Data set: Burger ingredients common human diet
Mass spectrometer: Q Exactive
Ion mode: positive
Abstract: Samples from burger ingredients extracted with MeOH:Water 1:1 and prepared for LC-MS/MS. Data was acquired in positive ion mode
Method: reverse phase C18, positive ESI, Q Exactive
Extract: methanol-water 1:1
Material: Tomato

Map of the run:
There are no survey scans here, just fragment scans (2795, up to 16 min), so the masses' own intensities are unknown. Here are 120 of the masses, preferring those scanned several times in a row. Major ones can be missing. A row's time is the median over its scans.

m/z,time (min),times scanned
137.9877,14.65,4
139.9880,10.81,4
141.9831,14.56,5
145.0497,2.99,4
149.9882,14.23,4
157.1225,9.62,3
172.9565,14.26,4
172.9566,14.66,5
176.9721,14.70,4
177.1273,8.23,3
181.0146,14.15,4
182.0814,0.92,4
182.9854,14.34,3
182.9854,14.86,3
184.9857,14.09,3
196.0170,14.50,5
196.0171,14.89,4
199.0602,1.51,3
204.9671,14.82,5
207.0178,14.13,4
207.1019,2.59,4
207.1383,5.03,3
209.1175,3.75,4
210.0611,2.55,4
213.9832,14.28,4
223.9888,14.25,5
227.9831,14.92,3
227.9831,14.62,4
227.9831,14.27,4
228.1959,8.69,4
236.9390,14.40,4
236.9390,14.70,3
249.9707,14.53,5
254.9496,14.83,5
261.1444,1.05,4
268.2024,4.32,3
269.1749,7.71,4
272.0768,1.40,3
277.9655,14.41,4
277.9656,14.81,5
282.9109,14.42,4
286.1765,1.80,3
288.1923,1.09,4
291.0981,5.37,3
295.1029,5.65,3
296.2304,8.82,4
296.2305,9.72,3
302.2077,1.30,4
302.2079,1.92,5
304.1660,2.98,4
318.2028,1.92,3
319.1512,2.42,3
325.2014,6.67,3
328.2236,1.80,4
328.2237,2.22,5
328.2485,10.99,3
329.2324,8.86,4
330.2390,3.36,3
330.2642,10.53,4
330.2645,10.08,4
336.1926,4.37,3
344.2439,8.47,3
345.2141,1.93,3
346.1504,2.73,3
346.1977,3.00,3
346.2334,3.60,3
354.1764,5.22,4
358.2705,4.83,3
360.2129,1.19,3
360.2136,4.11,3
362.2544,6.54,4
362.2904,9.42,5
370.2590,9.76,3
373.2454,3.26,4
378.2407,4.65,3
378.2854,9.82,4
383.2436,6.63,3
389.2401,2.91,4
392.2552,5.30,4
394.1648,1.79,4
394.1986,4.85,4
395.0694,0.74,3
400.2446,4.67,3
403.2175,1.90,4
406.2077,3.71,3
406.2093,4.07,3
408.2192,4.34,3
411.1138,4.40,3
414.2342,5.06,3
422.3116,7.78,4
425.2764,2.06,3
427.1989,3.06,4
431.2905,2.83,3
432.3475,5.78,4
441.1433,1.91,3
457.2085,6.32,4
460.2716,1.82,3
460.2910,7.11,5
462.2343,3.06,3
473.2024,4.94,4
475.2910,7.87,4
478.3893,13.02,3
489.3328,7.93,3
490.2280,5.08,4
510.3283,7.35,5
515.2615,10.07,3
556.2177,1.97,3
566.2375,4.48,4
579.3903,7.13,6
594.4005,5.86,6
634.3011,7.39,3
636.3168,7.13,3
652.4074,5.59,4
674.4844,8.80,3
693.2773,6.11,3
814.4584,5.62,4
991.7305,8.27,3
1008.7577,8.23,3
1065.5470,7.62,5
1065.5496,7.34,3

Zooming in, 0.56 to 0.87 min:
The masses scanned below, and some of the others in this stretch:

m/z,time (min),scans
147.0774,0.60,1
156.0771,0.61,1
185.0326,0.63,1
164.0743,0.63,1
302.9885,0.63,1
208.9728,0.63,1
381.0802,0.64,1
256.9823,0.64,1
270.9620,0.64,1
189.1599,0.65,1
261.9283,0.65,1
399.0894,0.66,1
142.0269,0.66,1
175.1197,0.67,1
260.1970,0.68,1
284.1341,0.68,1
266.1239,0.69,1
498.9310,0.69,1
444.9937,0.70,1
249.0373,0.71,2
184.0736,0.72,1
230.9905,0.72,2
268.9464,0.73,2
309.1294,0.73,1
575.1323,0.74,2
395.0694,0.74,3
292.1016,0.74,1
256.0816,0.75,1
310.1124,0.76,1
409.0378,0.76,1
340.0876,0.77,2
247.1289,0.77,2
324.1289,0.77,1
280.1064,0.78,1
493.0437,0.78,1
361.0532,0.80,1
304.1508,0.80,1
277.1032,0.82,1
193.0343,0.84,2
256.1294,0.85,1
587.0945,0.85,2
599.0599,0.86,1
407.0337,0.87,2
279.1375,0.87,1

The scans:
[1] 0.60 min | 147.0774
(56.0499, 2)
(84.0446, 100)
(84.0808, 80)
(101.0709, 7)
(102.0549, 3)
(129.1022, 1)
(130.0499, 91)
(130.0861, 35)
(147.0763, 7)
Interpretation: [M+H]+ of C5H10N2O3: Glutamine, NC(=O)CCC(N)C(=O)O. Confidence 0.93. Class: Carboxylic acids and derivatives.
Annotated peaks: 84.0446 C4H6NO+ loss of CH5NO2; 101.0709 C4H9N2O+ loss of CH2O2; 130.0499 C5H8NO3+ loss of NH3; 147.0763 C5H11N2O3+ (precursor)
Candidates for C5H10N2O3 [M+H]+, with the chance of each: Glutamine, NC(=O)CCC(N)C(=O)O: 0.93; none of these: 0.07

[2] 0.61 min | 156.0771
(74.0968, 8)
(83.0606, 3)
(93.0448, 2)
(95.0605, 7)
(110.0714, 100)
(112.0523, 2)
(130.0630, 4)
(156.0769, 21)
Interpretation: [M+H]+ of C6H9N3O2: histidine, NC(Cc1c[nH]cn1)C(=O)O. Confidence 0.91. Class: Carboxylic acids and derivatives.
Annotated peaks: 95.0605 C5H7N2+ loss of CH3NO2; 110.0714 C5H8N3+ histidine immonium; 156.0769 C6H10N3O2+ (precursor)
Candidates for C6H9N3O2 [M+H]+, with the chance of each: histidine, NC(Cc1c[nH]cn1)C(=O)O: 0.91; none of these: 0.09

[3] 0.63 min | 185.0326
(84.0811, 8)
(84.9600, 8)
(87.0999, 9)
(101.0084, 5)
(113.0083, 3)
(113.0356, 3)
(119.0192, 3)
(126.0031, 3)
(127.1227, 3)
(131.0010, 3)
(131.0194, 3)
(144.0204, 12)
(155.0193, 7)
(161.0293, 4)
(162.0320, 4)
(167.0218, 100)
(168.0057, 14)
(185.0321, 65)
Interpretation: Appears at about the same time as scan 1, and together they fit one molecule, C5H10N2O3, as [M+H]+ there and [M+K]+ here. [M+K]+ of C5H10N2O3, probably Glutamine, NC(=O)CCC(N)C(=O)O. Confidence 0.87. Class: Carboxylic acids and derivatives. Another ion of the same compound would help confirm this.
Annotated peaks: 167.0218 C5H8KN2O2+ loss of H2O; 168.0057 C5H7KNO3+ loss of NH3; 185.0321 C5H10KN2O3+ (precursor)

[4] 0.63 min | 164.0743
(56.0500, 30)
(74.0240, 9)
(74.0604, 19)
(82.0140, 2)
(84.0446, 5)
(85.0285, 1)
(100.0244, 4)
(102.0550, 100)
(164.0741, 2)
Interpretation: Putatively S-methylmethionine (C6H14NO2S, [M]+): C[S+](C)CCC(N)C(=O)O. Compound class: Organic acids and derivatives / Carboxylic acids and derivatives.
Annotated peaks: 56.0500 C3H6N+; 74.0240 C2H4NO2+ loss of C4H10S; 74.0604 C3H8NO+ loss of C3H6OS; 84.0446 C4H6NO+; 85.0285 C4H5O2+; 102.0550 C4H8NO2+ (*CCC(N)C(=O)O); 164.0741 C6H14NO2S+ (precursor)

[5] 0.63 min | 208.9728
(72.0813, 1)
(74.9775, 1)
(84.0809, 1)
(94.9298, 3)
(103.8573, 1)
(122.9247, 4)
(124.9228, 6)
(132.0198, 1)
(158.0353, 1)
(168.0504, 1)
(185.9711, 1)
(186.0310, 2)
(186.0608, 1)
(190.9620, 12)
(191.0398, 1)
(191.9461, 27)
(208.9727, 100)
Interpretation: Likely inorganic or metal-containing ion. Confidence 0.80.

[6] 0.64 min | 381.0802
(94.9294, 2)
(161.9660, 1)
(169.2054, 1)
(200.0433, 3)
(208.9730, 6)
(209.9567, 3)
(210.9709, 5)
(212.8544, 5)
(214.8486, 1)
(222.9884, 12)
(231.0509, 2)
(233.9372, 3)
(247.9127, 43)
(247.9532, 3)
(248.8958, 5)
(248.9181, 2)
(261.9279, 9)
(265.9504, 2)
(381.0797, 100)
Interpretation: Likely inorganic or metal-containing ion. Confidence 0.65.

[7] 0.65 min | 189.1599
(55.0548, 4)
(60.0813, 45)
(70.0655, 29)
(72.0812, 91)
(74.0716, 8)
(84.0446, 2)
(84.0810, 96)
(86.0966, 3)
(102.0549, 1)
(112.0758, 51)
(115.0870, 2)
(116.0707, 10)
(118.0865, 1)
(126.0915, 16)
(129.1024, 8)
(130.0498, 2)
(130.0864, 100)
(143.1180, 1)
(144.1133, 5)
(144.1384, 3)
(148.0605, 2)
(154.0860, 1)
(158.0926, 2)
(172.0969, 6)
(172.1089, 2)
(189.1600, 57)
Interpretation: The ion is C9H21N2O2+. Confidence 1.00.
Annotated peaks: 55.0548 C4H7+; 60.0813 C3H10N+; 70.0655 C4H8N+; 72.0812 C4H10N+; 84.0810 C5H10N+; 112.0758 C6H10NO+; 116.0707 C5H10NO2+ loss of C4H11N; 126.0915 C7H12NO+; 129.1024 C6H13N2O+ loss of C3H8O; 130.0864 C6H12NO2+ loss of C3H9N; 189.1600 C9H21N2O2+ (precursor)
Candidates for C9H20N2O2 [M]+, with the chance of each: Nepsilon,nepsilon,nepsilon-trimethyllysine, C[N+](C)(C)CCCCC(N)C(=O)[O-]: 0.10; none of these: 0.90

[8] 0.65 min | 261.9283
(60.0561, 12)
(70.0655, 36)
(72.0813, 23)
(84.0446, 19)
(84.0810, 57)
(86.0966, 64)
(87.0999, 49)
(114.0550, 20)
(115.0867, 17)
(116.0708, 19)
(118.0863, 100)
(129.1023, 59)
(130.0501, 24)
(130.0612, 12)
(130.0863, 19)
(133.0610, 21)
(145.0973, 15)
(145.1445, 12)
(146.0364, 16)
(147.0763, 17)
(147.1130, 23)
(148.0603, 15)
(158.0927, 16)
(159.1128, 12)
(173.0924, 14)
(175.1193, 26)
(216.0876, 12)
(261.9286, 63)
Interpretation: Not annotated.

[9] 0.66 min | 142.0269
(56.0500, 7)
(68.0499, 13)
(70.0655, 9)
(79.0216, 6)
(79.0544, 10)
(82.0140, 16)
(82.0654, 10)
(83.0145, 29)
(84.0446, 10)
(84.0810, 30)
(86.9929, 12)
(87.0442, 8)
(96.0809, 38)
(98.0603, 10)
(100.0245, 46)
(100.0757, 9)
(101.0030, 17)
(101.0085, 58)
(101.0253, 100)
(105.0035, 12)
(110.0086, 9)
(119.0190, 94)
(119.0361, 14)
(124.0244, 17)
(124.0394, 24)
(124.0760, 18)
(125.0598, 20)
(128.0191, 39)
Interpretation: Unassigned.

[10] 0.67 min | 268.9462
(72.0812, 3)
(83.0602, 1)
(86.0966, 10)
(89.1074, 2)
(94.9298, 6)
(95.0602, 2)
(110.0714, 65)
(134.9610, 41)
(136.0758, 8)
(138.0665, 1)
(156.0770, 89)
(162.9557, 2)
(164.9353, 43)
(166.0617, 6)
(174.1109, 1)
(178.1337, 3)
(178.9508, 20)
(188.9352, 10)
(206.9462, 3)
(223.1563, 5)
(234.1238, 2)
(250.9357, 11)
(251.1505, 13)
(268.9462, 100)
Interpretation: Likely inorganic or metal-containing ion. A better scan would help confirm this. Confidence 0.78.

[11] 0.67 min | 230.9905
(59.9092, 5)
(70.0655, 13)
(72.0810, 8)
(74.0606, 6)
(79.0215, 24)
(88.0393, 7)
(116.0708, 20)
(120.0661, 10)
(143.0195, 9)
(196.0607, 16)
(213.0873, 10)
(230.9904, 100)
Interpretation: Not annotated.

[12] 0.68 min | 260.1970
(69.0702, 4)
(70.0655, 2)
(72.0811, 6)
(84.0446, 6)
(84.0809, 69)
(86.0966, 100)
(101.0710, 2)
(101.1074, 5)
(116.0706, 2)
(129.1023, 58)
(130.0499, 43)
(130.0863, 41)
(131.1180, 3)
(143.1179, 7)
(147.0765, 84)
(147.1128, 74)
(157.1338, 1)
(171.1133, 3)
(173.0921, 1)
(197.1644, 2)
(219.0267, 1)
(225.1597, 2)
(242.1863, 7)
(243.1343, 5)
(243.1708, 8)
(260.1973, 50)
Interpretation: Likely formula C12H25N3O3 ([M+H]+, ion C12H26N3O3+). Confidence 0.97. Class: Carboxylic acids and derivatives.
Annotated peaks: 72.0811 C4H10N+; 84.0446 C4H6NO+; 84.0809 C5H10N+; 86.0966 C5H12N+; 101.1074 C5H13N2+; 129.1023 C6H13N2O+; 130.0499 C5H8NO3+; 130.0863 C6H12NO2+; 143.1179 C7H15N2O+; 147.0765 C5H11N2O3+; 147.1128 C6H15N2O2+; 242.1863 C12H24N3O2+ loss of H2O; 243.1708 C12H23N2O3+ loss of NH3; 260.1973 C12H26N3O3+ (precursor)
Candidates for C12H25N3O3 [M+H]+, with the chance of each: leucyllysine, CC(C)CC(N)C(=O)NC(CCCCN)C(=O)O: 0.13; isoleucyl-lysine, CCC(C)C(N)C(=O)NC(CCCCN)C(=O)O: 0.04; none of these: 0.83

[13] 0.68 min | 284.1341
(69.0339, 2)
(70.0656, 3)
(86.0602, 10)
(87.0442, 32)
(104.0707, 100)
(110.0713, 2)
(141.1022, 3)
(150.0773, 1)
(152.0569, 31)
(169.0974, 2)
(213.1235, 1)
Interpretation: Tentative composition C10H22NO8+. Another ion of the same compound would help confirm this. Confidence 0.88.
Annotated peaks: 86.0602 C4H8NO+; 87.0442 C4H7O2+; 104.0707 C4H10NO2+

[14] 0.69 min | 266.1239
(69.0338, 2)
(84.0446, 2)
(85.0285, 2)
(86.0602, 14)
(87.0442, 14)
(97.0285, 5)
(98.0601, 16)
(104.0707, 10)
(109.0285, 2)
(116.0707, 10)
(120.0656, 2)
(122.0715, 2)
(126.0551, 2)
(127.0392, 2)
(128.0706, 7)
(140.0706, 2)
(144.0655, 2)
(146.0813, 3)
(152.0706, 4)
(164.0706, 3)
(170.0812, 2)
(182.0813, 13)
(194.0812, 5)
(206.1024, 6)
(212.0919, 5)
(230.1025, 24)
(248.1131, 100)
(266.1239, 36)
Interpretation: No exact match. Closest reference: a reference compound, O=CC(NCC(O)CO)C(O)C(O)C(O)CO ([M+H]+ 254.1234), shifted by +12.0000 (+C). (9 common, 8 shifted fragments) That gives C10H19NO7 ([M+H]+). The formula is firmer than the structure.
Annotated peaks: 84.0446 C4H6NO+; 85.0285 C4H5O2+; 86.0602 C4H8NO+; 97.0285 C5H5O2+; 98.0601 C5H8NO+; 104.0707 C4H10NO2+; 109.0285 C6H5O2+; 116.0707 C5H10NO2+; 126.0551 C6H8NO2+; 127.0392 C6H7O3+; 128.0706 C6H10NO2+; 140.0706 C7H10NO2+; 144.0655 C6H10NO3+; 146.0813 C6H12NO3+; 152.0706 C8H10NO2+; 164.0706 C9H10NO2+; 170.0812 C8H12NO3+; 182.0813 C9H12NO3+; 194.0812 C10H12NO3+; 212.0919 C10H14NO4+ loss of 3 H2O; 230.1025 C10H16NO5+ loss of 2 H2O; 248.1131 C10H18NO6+ loss of H2O; 266.1239 C10H20NO7+ (precursor)

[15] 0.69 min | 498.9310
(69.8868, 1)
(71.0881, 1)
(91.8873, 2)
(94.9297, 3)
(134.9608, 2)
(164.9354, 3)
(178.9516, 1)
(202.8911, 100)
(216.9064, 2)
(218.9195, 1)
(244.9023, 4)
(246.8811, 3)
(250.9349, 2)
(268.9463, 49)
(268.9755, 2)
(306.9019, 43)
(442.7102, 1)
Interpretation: Likely inorganic or metal-containing ion. Confidence 0.80.

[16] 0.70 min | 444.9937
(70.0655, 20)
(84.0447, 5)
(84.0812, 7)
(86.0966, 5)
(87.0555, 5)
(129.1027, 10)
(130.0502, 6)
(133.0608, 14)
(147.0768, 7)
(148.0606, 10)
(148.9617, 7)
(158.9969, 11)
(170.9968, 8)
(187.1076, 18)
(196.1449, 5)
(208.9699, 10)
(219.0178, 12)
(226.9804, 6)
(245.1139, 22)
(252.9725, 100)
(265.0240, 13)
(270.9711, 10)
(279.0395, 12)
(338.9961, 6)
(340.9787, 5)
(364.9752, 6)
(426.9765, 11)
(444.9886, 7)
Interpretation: Low-mass fragments fit 148.0606 C5H10NO4+, 147.0768 C5H11N2O3+, 130.0502 C5H8NO3+, 129.1027 C6H13N2O+, 84.0812 C5H10N+, 84.0447 C4H6NO+, 70.0655 C4H8N+. Commonly read as 70.0655 (proline immonium), though other structures fit.

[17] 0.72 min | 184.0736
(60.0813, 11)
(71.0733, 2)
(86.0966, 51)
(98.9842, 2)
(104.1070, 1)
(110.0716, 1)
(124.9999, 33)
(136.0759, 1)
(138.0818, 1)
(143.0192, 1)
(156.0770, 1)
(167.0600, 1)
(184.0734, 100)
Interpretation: [M]+ of Phosphocholine (C5H15NO4P); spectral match. C[N+](C)(C)CCOP(=O)(O)O. Class: Organic nitrogen compounds > Organonitrogen compounds.
Annotated peaks: 60.0813 C3H10N+ protonated trimethylamine; 86.0966 C5H12N+ loss of H3PO4; 98.9842 H4O4P+ loss of C5H11N; 104.1070 C5H14NO+ choline; 124.9999 C2H6O4P+ loss of C3H9N; 184.0734 C5H15NO4P+ (precursor)

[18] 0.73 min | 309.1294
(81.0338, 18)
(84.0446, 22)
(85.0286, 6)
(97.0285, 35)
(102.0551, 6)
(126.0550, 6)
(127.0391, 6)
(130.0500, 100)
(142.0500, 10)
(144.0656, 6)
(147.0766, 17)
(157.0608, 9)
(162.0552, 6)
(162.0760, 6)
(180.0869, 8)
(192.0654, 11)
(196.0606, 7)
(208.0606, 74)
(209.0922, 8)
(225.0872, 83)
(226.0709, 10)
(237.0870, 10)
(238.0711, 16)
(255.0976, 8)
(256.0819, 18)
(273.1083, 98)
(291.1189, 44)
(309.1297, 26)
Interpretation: Likely formula C11H20N2O8 ([M+H]+, ion C11H21N2O8+). Confidence 1.00. Class: Carboxylic acids and derivatives.
Annotated peaks: 81.0338 C5H5O+; 84.0446 C4H6NO+; 85.0286 C4H5O2+; 97.0285 C5H5O2+; 102.0551 C4H8NO2+; 126.0550 C6H8NO2+; 127.0391 C6H7O3+; 130.0500 C5H8NO3+; 142.0500 C6H8NO3+; 144.0656 C6H10NO3+; 147.0766 C5H11N2O3+; 157.0608 C6H9N2O3+; 162.0552 C9H8NO2+; 162.0760 C6H12NO4+; 180.0869 C6H14NO5+; 192.0654 C10H10NO3+; 196.0606 C9H10NO4+; 208.0606 C10H10NO4+; 209.0922 C10H13N2O3+; 225.0872 C10H13N2O4+; 226.0709 C10H12NO5+; 237.0870 C11H13N2O4+; 238.0711 C11H12NO5+; 255.0976 C11H15N2O5+ loss of 3 H2O; 256.0819 C11H14NO6+ loss of 2 H2O + NH3; 273.1083 C11H17N2O6+ loss of 2 H2O; 291.1189 C11H19N2O7+ loss of H2O; 309.1297 C11H21N2O8+ (precursor)
Candidates for C11H20N2O8 [M+H]+, with the chance of each: NC(=O)CCC(NCC(=O)C(O)C(O)C(O)CO)C(=O)O: 0.45; NC(=O)CCC(NC(C=O)C(O)C(O)C(O)CO)C(=O)O (in silico): 0.03; none of these: 0.52

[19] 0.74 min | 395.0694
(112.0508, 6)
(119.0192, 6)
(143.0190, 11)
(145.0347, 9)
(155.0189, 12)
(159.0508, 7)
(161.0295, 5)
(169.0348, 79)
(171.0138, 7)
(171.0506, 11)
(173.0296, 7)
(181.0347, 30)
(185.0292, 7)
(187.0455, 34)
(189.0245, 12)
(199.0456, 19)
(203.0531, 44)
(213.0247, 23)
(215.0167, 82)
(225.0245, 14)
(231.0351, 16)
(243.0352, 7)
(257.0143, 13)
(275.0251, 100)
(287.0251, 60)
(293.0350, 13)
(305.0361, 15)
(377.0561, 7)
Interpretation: Tentative formulas, best first: C14H16N2NaO10+ 0.31. Low-mass fragments fit 112.0508 C4H6N3O+.

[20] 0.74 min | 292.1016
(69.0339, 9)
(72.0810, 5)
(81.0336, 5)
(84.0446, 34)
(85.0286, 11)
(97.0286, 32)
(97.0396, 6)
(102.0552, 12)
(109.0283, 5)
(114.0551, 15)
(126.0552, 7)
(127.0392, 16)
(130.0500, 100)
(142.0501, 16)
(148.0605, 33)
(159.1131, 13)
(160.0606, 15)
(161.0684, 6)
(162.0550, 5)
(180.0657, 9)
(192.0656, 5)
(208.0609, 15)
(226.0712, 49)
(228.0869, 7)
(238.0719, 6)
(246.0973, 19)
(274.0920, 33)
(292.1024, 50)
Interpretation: Tentative composition C11H18NO8+. Confidence 0.80.
Annotated peaks: 69.0339 C4H5O+; 72.0810 C4H10N+; 81.0336 C5H5O+; 84.0446 C4H6NO+; 85.0286 C4H5O2+; 97.0286 C5H5O2+; 102.0552 C4H8NO2+; 109.0283 C6H5O2+; 114.0551 C5H8NO2+; 126.0552 C6H8NO2+; 127.0392 C6H7O3+; 130.0500 C5H8NO3+; 142.0501 C6H8NO3+; 148.0605 C5H10NO4+; 160.0606 C6H10NO4+; 162.0550 C9H8NO2+; 180.0657 C9H10NO3+; 192.0656 C10H10NO3+; 208.0609 C10H10NO4+; 226.0712 C10H12NO5+; 228.0869 C10H14NO5+ loss of CH2O2 + H2O; 238.0719 C11H12NO5+ loss of 3 H2O; 246.0973 C10H16NO6+ loss of CH2O2; 274.0920 C11H16NO7+ loss of H2O; 292.1024 C11H18NO8+ (precursor)

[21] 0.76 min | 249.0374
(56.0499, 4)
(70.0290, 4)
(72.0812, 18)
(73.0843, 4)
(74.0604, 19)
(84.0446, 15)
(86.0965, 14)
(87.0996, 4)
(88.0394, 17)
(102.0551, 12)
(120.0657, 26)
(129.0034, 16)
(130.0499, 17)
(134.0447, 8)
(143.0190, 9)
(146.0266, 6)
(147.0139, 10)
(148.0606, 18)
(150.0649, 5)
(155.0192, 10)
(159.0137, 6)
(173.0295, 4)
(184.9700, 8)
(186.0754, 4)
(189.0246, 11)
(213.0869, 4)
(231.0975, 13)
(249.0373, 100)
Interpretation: Low-mass fragments fit 130.0499 C5H8NO3+, 120.0657 C4H10NO3+, 102.0551 C4H8NO2+, 88.0394 C3H6NO2+, 84.0446 C4H6NO+, 74.0604 C3H8NO+, 72.0812 C4H10N+, 70.0290 C3H4NO+, 56.0499 C3H6N+. Commonly read as 84.0446 (glutamate or glutamine fragment), though other structures fit.

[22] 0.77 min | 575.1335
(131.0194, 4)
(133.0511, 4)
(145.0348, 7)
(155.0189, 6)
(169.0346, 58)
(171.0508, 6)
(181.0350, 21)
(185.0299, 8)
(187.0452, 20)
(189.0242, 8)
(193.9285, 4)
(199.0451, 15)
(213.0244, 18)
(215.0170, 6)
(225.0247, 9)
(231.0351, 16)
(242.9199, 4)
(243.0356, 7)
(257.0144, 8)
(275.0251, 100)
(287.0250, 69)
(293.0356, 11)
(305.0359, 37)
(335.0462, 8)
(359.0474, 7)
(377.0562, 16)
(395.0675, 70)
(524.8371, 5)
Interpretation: Tentative formulas, best first: C20H28N2NaO16+ 0.13.

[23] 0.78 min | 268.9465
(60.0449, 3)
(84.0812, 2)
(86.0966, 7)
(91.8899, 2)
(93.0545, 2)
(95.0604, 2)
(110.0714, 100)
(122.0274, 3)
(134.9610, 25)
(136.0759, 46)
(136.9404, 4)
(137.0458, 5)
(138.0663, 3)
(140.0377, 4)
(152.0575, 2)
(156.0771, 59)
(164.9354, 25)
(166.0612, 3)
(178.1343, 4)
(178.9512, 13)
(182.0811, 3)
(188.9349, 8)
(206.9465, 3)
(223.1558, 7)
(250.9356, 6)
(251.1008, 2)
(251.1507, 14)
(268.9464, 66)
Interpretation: Likely inorganic or metal-containing ion. A better scan would help confirm this. Confidence 0.78.

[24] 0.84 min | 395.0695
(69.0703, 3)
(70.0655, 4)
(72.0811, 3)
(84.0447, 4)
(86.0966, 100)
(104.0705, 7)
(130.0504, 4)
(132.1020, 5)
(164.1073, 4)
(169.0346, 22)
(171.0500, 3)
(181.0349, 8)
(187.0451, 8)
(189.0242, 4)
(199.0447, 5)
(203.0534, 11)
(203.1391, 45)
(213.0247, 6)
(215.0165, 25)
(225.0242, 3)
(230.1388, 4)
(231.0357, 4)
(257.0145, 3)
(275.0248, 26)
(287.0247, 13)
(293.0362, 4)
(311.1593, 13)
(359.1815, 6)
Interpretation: Low-mass fragments fit 104.0705 C4H10NO2+, 86.0966 C5H12N+. Commonly read as 86.0966 (leucine or isoleucine immonium), though other structures fit.

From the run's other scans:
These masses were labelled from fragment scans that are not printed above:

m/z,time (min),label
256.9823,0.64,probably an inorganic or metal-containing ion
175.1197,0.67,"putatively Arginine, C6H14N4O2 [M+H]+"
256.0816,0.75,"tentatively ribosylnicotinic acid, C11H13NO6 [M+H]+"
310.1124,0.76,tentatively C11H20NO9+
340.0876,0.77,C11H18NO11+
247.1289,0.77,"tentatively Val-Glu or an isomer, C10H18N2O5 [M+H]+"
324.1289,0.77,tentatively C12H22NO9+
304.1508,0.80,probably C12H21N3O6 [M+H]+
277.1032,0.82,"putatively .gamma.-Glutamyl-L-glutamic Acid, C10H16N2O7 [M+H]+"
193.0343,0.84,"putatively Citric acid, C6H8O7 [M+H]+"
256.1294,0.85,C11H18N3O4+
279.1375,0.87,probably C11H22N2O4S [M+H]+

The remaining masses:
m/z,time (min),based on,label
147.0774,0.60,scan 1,"Glutamine, C5H10N2O3 [M+H]+"
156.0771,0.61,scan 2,"histidine, C6H9N3O2 [M+H]+"
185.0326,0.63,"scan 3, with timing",probably [M+K]+ of the molecule that gives 147.0774 (Glutamine)
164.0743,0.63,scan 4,"putatively S-methylmethionine, C6H14NO2S [M]+"
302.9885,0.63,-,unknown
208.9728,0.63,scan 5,probably an inorganic or metal-containing ion
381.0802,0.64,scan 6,probably an inorganic or metal-containing ion
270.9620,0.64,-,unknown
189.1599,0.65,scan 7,C9H21N2O2+
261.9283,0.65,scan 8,unknown
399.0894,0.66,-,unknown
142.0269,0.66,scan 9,unknown
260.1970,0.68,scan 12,probably C12H25N3O3 [M+H]+
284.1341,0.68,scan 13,tentatively C10H22NO8+
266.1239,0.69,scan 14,probably C10H19NO7 [M+H]+
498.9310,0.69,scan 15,probably an inorganic or metal-containing ion
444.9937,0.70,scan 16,unknown
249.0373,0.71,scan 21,unknown
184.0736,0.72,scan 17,"putatively Phosphocholine, C5H15NO4P [M]+"
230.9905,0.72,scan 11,unknown
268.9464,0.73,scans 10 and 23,probably an inorganic or metal-containing ion
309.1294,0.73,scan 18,probably C11H20N2O8 [M+H]+
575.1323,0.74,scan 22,unknown
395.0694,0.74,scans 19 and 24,unknown
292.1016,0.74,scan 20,tentatively C11H18NO8+
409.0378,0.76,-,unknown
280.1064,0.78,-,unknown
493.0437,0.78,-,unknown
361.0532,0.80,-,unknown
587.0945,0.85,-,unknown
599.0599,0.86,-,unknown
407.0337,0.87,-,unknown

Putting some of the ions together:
- At 0.60 min, 2 masses probably come from one molecule, Glutamine (C5H10N2O3): 147.0774 [M+H]+ and 185.0326 [M+K]+.